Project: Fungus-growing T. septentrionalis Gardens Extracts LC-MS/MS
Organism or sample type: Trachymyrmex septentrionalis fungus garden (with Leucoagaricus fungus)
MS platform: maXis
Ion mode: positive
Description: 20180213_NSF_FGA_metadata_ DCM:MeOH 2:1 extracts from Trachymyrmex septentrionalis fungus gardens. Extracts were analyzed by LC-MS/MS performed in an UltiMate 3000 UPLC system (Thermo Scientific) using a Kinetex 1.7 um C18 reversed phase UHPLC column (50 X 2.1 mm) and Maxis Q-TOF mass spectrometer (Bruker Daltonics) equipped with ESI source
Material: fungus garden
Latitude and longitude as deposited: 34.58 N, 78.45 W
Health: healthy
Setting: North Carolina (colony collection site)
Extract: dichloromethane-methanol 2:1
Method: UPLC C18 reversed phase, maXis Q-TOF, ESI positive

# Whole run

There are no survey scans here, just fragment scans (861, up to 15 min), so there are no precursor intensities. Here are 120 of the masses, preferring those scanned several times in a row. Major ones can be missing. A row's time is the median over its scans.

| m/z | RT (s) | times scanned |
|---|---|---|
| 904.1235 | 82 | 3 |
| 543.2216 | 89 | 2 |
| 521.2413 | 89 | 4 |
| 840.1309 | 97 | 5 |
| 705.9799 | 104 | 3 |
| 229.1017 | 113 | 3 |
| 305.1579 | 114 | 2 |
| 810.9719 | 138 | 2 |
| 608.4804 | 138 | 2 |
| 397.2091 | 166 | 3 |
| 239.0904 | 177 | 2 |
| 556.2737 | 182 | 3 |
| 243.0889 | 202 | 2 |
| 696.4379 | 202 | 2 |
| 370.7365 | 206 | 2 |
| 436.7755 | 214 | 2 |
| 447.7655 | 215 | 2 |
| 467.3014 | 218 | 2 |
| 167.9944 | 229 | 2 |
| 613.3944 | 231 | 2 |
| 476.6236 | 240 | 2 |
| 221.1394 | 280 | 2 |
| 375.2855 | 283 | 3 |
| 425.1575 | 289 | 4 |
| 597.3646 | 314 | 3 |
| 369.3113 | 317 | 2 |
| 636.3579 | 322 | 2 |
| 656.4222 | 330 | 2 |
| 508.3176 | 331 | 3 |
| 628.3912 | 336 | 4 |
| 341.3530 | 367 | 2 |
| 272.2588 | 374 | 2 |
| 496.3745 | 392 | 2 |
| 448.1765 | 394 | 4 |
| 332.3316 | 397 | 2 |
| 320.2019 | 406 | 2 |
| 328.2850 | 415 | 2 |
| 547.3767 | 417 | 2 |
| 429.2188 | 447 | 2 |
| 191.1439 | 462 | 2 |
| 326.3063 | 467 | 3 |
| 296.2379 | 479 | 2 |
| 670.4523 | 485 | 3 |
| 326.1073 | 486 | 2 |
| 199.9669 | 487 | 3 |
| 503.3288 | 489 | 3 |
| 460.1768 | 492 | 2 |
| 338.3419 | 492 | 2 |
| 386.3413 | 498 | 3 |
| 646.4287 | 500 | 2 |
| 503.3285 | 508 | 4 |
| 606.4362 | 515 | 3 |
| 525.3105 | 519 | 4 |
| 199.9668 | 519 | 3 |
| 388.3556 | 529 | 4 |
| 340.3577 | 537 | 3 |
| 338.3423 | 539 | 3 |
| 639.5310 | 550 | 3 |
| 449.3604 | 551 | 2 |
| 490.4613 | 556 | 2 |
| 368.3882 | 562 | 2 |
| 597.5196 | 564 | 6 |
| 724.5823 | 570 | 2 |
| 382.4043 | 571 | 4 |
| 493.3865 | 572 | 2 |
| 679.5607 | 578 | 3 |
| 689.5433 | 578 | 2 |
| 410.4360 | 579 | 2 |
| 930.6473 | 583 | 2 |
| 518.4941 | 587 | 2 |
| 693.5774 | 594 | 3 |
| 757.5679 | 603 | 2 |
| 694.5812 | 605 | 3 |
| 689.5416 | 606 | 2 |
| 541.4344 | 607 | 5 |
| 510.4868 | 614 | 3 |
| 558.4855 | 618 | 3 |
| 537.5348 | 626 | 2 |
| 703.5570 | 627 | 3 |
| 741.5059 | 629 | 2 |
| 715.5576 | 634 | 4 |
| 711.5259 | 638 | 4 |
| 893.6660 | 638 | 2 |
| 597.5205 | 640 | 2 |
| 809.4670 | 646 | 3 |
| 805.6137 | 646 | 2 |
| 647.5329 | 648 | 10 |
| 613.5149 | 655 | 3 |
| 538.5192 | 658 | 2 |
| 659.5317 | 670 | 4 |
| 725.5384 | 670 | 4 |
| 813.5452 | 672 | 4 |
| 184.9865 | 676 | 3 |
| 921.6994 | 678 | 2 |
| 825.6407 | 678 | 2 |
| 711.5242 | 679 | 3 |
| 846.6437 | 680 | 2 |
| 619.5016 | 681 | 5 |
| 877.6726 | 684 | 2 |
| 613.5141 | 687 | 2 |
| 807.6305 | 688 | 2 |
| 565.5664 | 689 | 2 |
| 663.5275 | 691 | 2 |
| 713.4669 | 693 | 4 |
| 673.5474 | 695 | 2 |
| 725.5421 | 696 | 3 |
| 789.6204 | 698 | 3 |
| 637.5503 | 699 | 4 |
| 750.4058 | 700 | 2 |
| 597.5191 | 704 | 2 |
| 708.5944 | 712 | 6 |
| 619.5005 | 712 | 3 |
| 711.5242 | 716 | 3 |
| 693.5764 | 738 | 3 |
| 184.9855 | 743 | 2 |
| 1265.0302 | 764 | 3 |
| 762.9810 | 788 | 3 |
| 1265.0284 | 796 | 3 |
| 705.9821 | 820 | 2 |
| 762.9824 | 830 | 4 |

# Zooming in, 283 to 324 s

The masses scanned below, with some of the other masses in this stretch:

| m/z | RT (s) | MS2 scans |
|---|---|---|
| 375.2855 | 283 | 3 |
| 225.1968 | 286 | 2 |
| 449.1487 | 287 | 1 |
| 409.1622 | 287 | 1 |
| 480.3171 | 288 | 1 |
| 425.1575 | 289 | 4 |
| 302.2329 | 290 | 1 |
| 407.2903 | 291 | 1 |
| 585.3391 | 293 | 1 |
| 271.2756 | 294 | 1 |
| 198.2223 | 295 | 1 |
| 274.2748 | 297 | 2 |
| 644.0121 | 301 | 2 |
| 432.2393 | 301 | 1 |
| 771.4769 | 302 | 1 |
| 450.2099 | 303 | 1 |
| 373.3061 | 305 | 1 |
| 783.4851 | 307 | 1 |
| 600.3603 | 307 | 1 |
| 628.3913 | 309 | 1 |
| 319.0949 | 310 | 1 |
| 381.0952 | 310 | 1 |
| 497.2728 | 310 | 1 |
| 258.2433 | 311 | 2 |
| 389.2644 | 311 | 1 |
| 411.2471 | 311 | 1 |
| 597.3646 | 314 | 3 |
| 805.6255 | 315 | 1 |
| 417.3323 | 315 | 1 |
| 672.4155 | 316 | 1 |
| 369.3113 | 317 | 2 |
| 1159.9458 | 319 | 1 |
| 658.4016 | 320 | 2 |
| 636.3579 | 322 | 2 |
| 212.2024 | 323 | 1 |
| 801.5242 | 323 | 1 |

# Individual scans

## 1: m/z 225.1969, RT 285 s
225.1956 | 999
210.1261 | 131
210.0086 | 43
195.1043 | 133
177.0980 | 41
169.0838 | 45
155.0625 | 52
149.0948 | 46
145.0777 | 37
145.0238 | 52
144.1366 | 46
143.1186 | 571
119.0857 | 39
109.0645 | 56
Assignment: [M+H]+ of C13H24N2O, probably Dicyclohexylurea, O=C(NC1CCCCC1)NC1CCCCC1. This scan alone may not settle the call. Estimated probability 0.86.
Peak formulas, by exact mass:
- 225.1956 C13H25N2O+ (precursor)
- 143.1186 C7H15N2O+ (*NC(=O)NC1CCCCC1)
- 119.0857 C9H11+
- 109.0645 C7H9O+
Candidates for C13H24N2O [M+H]+, with the chance of each:
- 86% Dicyclohexylurea, O=C(NC1CCCCC1)NC1CCCCC1
- 14% other

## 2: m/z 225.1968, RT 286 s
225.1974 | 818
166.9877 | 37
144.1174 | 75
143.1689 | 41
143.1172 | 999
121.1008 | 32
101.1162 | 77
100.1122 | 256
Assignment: Tentatively Dicyclohexylurea, O=C(NC1CCCCC1)NC1CCCCC1 (C13H24N2O, [M+H]+). This scan alone may not settle the call. Estimated probability 0.62.
Peak formulas, by exact mass:
- 225.1974 C13H25N2O+ (precursor)
- 143.1172 C7H15N2O+
- 100.1122 C6H14N+
Candidates, with the chance of each:
- 62% Dicyclohexylurea, O=C(NC1CCCCC1)NC1CCCCC1 as [M+H]+
- 3% 1-cyclohexyl-3-(6-hydroxyhexyl)urea, O=C(NCCCCCCO)NC1CCCCC1 as [M+H-H2O]+
- 35% other

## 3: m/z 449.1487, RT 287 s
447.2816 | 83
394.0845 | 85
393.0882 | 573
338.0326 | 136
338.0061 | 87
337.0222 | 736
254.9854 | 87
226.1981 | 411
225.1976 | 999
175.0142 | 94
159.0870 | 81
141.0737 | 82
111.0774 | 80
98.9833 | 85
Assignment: Losses from the precursor: C4H8 to 393.0882. Formula: undetermined. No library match.

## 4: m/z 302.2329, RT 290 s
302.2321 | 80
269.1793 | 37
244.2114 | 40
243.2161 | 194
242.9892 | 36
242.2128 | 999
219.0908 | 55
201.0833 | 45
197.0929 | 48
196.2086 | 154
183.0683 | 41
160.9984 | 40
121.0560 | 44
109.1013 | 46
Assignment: Likely formula C16H31NO4 ([M+H]+, ion C16H32NO4+). Estimated probability 0.83.
Peak formulas, by exact mass:
- 302.2321 C16H32NO4+ (precursor)
- 242.2128 C14H28NO2+
- 109.1013 C8H13+

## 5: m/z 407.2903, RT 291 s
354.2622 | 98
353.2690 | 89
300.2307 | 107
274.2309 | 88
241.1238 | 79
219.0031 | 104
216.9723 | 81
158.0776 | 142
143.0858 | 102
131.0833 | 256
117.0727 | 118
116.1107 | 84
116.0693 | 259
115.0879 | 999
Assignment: Ion formula probably C23H39N2O4+. Estimated probability 0.70.
Peak formulas, by exact mass:
- 354.2622 C20H36NO4+
- 353.2690 C21H37O4+
- 300.2307 C20H30NO+
- 143.0858 C11H11+
- 115.0879 C5H11N2O+

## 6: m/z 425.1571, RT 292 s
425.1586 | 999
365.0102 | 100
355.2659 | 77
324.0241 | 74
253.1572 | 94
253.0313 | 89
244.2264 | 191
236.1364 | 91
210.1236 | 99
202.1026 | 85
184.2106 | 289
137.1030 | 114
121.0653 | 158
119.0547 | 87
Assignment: Ion formula probably C22H26NaO7+. Another ion of the same compound would help confirm this.

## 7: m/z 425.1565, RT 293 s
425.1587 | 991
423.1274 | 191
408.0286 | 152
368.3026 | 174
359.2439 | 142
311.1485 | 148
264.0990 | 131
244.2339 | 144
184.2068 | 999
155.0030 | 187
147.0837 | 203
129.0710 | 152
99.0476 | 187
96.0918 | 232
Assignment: Ion formula probably C22H26NaO7+. Another ion of the same compound would help confirm this. Much of the strong signal is not assigned to this ion.

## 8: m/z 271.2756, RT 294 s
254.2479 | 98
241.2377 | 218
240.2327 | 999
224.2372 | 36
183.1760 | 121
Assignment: [M+H]+ of C16H34N2O; a weak lead is putrescine-C12:0, CCCCCCCCCCCC(=O)NCCCCN or something close to it. This scan alone may not settle the call. Estimated probability 0.67.
Peak formulas, by exact mass:
- 254.2479 C16H32NO+
- 240.2327 C15H30NO+

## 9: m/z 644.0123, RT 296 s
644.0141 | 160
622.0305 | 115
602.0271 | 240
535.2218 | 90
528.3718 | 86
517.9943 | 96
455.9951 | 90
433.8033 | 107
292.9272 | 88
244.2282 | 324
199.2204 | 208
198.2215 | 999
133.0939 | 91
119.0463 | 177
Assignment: Formula: undetermined. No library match.

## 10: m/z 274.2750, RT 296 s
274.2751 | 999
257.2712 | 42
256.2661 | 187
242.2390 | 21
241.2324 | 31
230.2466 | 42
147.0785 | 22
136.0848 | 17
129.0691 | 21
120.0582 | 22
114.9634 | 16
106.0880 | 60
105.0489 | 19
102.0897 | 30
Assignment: Ion formula probably C16H36NO2+. This scan alone may not settle the call.

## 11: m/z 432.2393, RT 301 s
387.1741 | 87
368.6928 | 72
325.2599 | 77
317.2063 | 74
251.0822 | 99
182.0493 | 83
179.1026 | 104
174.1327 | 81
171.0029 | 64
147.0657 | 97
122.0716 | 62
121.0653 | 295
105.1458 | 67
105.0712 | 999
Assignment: Likely formula C24H30O6 ([M+NH4]+, ion C24H34NO6+). This scan alone may not settle the call. Estimated probability 0.87.
Peak formulas, by exact mass:
- 147.0657 C6H11O4+
- 121.0653 C8H9O+
- 105.0712 C8H9+

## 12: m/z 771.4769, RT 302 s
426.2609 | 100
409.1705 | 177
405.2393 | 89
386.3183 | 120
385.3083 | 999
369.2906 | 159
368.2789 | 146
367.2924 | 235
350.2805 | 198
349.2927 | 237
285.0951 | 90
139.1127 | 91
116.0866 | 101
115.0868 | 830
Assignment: Low-mass fragments fit 139.1127 C9H15O+, 115.0868 C5H11N2O+. Formula: undetermined. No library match.

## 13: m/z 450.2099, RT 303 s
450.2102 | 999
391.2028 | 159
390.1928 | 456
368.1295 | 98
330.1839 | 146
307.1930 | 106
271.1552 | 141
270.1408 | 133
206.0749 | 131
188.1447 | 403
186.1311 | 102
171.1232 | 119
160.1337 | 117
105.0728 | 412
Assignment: Formula: undetermined. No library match.

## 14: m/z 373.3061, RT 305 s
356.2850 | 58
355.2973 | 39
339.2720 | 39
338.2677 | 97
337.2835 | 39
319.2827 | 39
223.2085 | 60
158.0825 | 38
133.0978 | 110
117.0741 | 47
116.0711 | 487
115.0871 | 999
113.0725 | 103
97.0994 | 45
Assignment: Likely formula C20H40N2O4 ([M+H]+, ion C20H41N2O4+). Estimated probability 0.97.
Peak formulas, by exact mass:
- 338.2677 C20H36NO3+
- 133.0978 C5H13N2O2+
- 116.0711 C5H10NO2+
- 115.0871 C5H11N2O+
Candidates for C20H40N2O4 [M+H]+, with the chance of each:
- 18% CCCCCCCCCCCCC(O)CC(=O)NC(CCCN)C(=O)O (in silico)
- 82% other

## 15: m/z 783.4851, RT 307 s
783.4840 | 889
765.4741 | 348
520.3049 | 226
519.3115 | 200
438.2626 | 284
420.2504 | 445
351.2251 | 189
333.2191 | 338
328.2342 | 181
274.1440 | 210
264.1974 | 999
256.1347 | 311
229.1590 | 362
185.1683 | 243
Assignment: Losses from the precursor: H2O to 765.4741. Formula: undetermined. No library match.

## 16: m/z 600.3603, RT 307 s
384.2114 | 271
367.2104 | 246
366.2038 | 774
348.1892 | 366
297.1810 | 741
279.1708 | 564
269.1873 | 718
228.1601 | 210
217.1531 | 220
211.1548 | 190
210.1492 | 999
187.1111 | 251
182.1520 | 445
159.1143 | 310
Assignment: Likely formula C28H49N5O9 ([M+H]+, ion C28H50N5O9+). Estimated probability 0.75.
Peak formulas, by exact mass:
- 366.2038 C18H28N3O5+
- 348.1892 C13H26N5O6+
- 297.1810 C15H25N2O4+
- 279.1708 C15H23N2O3+
- 269.1873 C14H25N2O3+
- 228.1601 C12H22NO3+
- 210.1492 C12H20NO2+
- 187.1111 C13H15O+
Candidates for C28H49N5O9 [M+H]+, with the chance of each:
- 44% Stephensiolide A, CCCCCCCC(=O)NC1C(=O)NC(CO)C(=O)NC(CO)C(=O)NC(C(C)C)C(=O)NC(C(C)C)C(=O)OC1C
- 56% other

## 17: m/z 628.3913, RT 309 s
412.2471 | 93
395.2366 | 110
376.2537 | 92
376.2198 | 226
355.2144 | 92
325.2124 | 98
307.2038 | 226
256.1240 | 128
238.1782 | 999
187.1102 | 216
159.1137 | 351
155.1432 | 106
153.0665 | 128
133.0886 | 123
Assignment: Likely formula C30H53N5O9 ([M+H]+, ion C30H54N5O9+). Estimated probability 0.75.
Peak formulas, by exact mass:
- 412.2471 C20H34N3O6+
- 395.2366 C17H35N2O8+
- 376.2537 C16H34N5O5+
- 376.2198 C15H30N5O6+
- 355.2144 C19H31O6+
- 325.2124 C17H29N2O4+
- 256.1240 C6H18N5O6+
- 238.1782 C9H24N3O4+
- 187.1102 C11H13N3+•
- 159.1137 C7H15N2O2+
- 155.1432 C10H19O+
- 153.0665 C7H9N2O2+
- 133.0886 C9H11N+•
Candidates for C30H53N5O9 [M+H]+, with the chance of each:
- 39% Stephensiolide C, CCCCCCCCCC(=O)NC1C(=O)NC(CO)C(=O)NC(CO)C(=O)NC(C(C)C)C(=O)NC(C(C)C)C(=O)OC1C
- 61% other

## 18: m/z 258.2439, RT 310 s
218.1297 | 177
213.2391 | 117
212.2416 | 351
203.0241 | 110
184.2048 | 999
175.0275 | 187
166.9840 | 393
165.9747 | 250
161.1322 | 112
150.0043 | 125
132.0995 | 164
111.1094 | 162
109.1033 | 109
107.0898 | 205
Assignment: The ion is C15H32NO2+. This scan alone may not settle the call. Much of the strong signal is not assigned to this ion.

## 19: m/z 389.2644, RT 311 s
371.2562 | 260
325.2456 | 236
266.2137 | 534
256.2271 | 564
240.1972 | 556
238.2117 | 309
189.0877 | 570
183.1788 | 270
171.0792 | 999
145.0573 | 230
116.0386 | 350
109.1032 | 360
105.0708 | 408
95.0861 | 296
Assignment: Ion formula probably C19H37N2O6+.

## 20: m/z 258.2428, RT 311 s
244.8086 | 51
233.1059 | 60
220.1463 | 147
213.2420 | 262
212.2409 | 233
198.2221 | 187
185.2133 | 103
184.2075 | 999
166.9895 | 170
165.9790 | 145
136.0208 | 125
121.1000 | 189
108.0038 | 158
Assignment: Likely formula C15H31NO2 ([M+H]+, ion C15H32NO2+).

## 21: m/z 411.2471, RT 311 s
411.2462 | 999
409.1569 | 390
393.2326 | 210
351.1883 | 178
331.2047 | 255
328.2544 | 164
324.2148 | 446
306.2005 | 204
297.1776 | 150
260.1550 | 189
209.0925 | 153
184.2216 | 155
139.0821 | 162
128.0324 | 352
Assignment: Ion formula probably C19H36N2NaO6+. Another ion of the same compound would help confirm this. Estimated probability 0.81.
Peak formulas, by exact mass:
- 411.2462 C19H36N2NaO6+ (precursor)
- 351.1883 C16H28N2NaO5+
- 297.1776 C13H26N2NaO4+
- 128.0324 C3H7NNaO3+

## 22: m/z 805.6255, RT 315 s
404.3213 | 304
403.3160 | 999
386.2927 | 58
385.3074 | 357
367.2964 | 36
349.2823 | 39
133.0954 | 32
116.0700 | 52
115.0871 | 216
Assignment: The ion at 403.3160 would be the monomer if this is a proton-bound dimer. Low-mass fragments fit 116.0700 C5H10NO2+, 115.0871 C5H11N2O+. Formula: undetermined. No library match.

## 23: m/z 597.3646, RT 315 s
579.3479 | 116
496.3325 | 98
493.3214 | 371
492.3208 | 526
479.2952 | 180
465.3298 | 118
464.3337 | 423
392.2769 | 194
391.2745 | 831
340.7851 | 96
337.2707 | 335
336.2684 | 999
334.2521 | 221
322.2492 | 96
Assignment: Formula: undetermined. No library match.

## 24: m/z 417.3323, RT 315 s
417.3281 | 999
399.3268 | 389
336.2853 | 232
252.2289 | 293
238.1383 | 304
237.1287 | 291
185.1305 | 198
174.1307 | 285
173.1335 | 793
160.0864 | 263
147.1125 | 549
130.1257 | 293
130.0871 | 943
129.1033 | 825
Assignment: Low-mass fragments fit 173.1335 C13H17+, 147.1125 C6H15N2O2+, 130.0871 C6H12NO2+, 129.1033 C6H13N2O+. Tentative formulas, best first: C22H45N2O5+ 0.10. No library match.

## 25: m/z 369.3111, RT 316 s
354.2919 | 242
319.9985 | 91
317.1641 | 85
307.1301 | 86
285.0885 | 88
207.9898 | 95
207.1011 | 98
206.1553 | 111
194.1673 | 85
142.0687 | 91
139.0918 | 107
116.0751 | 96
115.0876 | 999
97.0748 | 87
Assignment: Likely formula C21H40N2O3 ([M+H]+, ion C21H41N2O3+). Estimated probability 0.82.
Peak formulas, by exact mass:
- 115.0876 C5H11N2O+

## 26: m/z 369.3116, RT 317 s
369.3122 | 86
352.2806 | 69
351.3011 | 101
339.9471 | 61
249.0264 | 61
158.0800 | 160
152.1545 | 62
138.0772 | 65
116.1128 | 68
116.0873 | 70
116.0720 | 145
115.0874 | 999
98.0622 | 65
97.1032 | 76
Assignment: Likely formula C21H40N2O3 ([M+H]+, ion C21H41N2O3+). Estimated probability 0.84.
Peak formulas, by exact mass:
- 369.3122 C21H41N2O3+ (precursor)
- 351.3011 C21H39N2O2+
- 116.0720 C5H10NO2+
- 115.0874 C5H11N2O+

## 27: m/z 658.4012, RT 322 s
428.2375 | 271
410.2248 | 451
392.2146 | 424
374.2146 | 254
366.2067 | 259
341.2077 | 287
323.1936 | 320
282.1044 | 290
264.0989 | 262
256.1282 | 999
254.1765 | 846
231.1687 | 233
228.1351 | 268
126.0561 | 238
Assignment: Ion formula probably C31H56N5O10+. Estimated probability 0.79. Likely class: Peptidomimetics.
Peak formulas, by exact mass:
- 410.2248 C15H32N5O8+
- 392.2146 C15H30N5O7+
- 374.2146 C13H32N3O9+
- 366.2067 C20H30O6+•
- 341.2077 C17H29N2O5+
- 323.1936 C12H27N4O6+
- 264.0989 C12H14N3O4+
- 256.1282 C11H18N3O4+
- 254.1765 C14H24NO3+
- 228.1351 C10H18N3O3+
- 126.0561 C6H8NO2+

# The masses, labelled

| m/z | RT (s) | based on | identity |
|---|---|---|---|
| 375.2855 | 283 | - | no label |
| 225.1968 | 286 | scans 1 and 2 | likely Dicyclohexylurea, C13H24N2O [M+H]+, usually a lab contaminant |
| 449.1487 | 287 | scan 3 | no label |
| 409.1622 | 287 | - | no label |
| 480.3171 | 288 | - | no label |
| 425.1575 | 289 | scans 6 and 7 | tentatively C22H26NaO7+ |
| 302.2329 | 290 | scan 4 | probably C16H31NO4 [M+H]+ |
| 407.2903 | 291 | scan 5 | tentatively C23H39N2O4+ |
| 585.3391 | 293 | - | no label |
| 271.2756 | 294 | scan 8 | tentatively putrescine-C12:0 or an isomer, C16H34N2O [M+H]+ |
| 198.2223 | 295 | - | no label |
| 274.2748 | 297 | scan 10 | tentatively C16H36NO2+ |
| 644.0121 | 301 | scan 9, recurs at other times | no label (perhaps background, or a peak's tail) |
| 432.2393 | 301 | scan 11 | probably C24H30O6 [M+NH4]+ |
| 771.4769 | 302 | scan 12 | no label |
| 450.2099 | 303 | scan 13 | no label |
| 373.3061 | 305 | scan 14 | probably C20H40N2O4 [M+H]+ |
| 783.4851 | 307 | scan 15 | no label |
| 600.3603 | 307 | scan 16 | probably C28H49N5O9 [M+H]+ |
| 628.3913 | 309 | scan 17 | probably C30H53N5O9 [M+H]+ |
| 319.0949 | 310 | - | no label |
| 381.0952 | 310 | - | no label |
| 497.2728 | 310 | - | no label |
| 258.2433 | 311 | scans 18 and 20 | probably C15H31NO2 [M+H]+ |
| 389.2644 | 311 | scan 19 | tentatively C19H37N2O6+ |
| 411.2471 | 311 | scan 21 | tentatively C19H36N2NaO6+ |
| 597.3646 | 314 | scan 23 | no label |
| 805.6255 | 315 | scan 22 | no label |
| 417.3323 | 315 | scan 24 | no label |
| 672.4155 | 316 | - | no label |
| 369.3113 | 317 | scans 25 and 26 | probably C21H40N2O3 [M+H]+ |
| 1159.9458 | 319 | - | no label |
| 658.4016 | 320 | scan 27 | tentatively C31H56N5O10+ |
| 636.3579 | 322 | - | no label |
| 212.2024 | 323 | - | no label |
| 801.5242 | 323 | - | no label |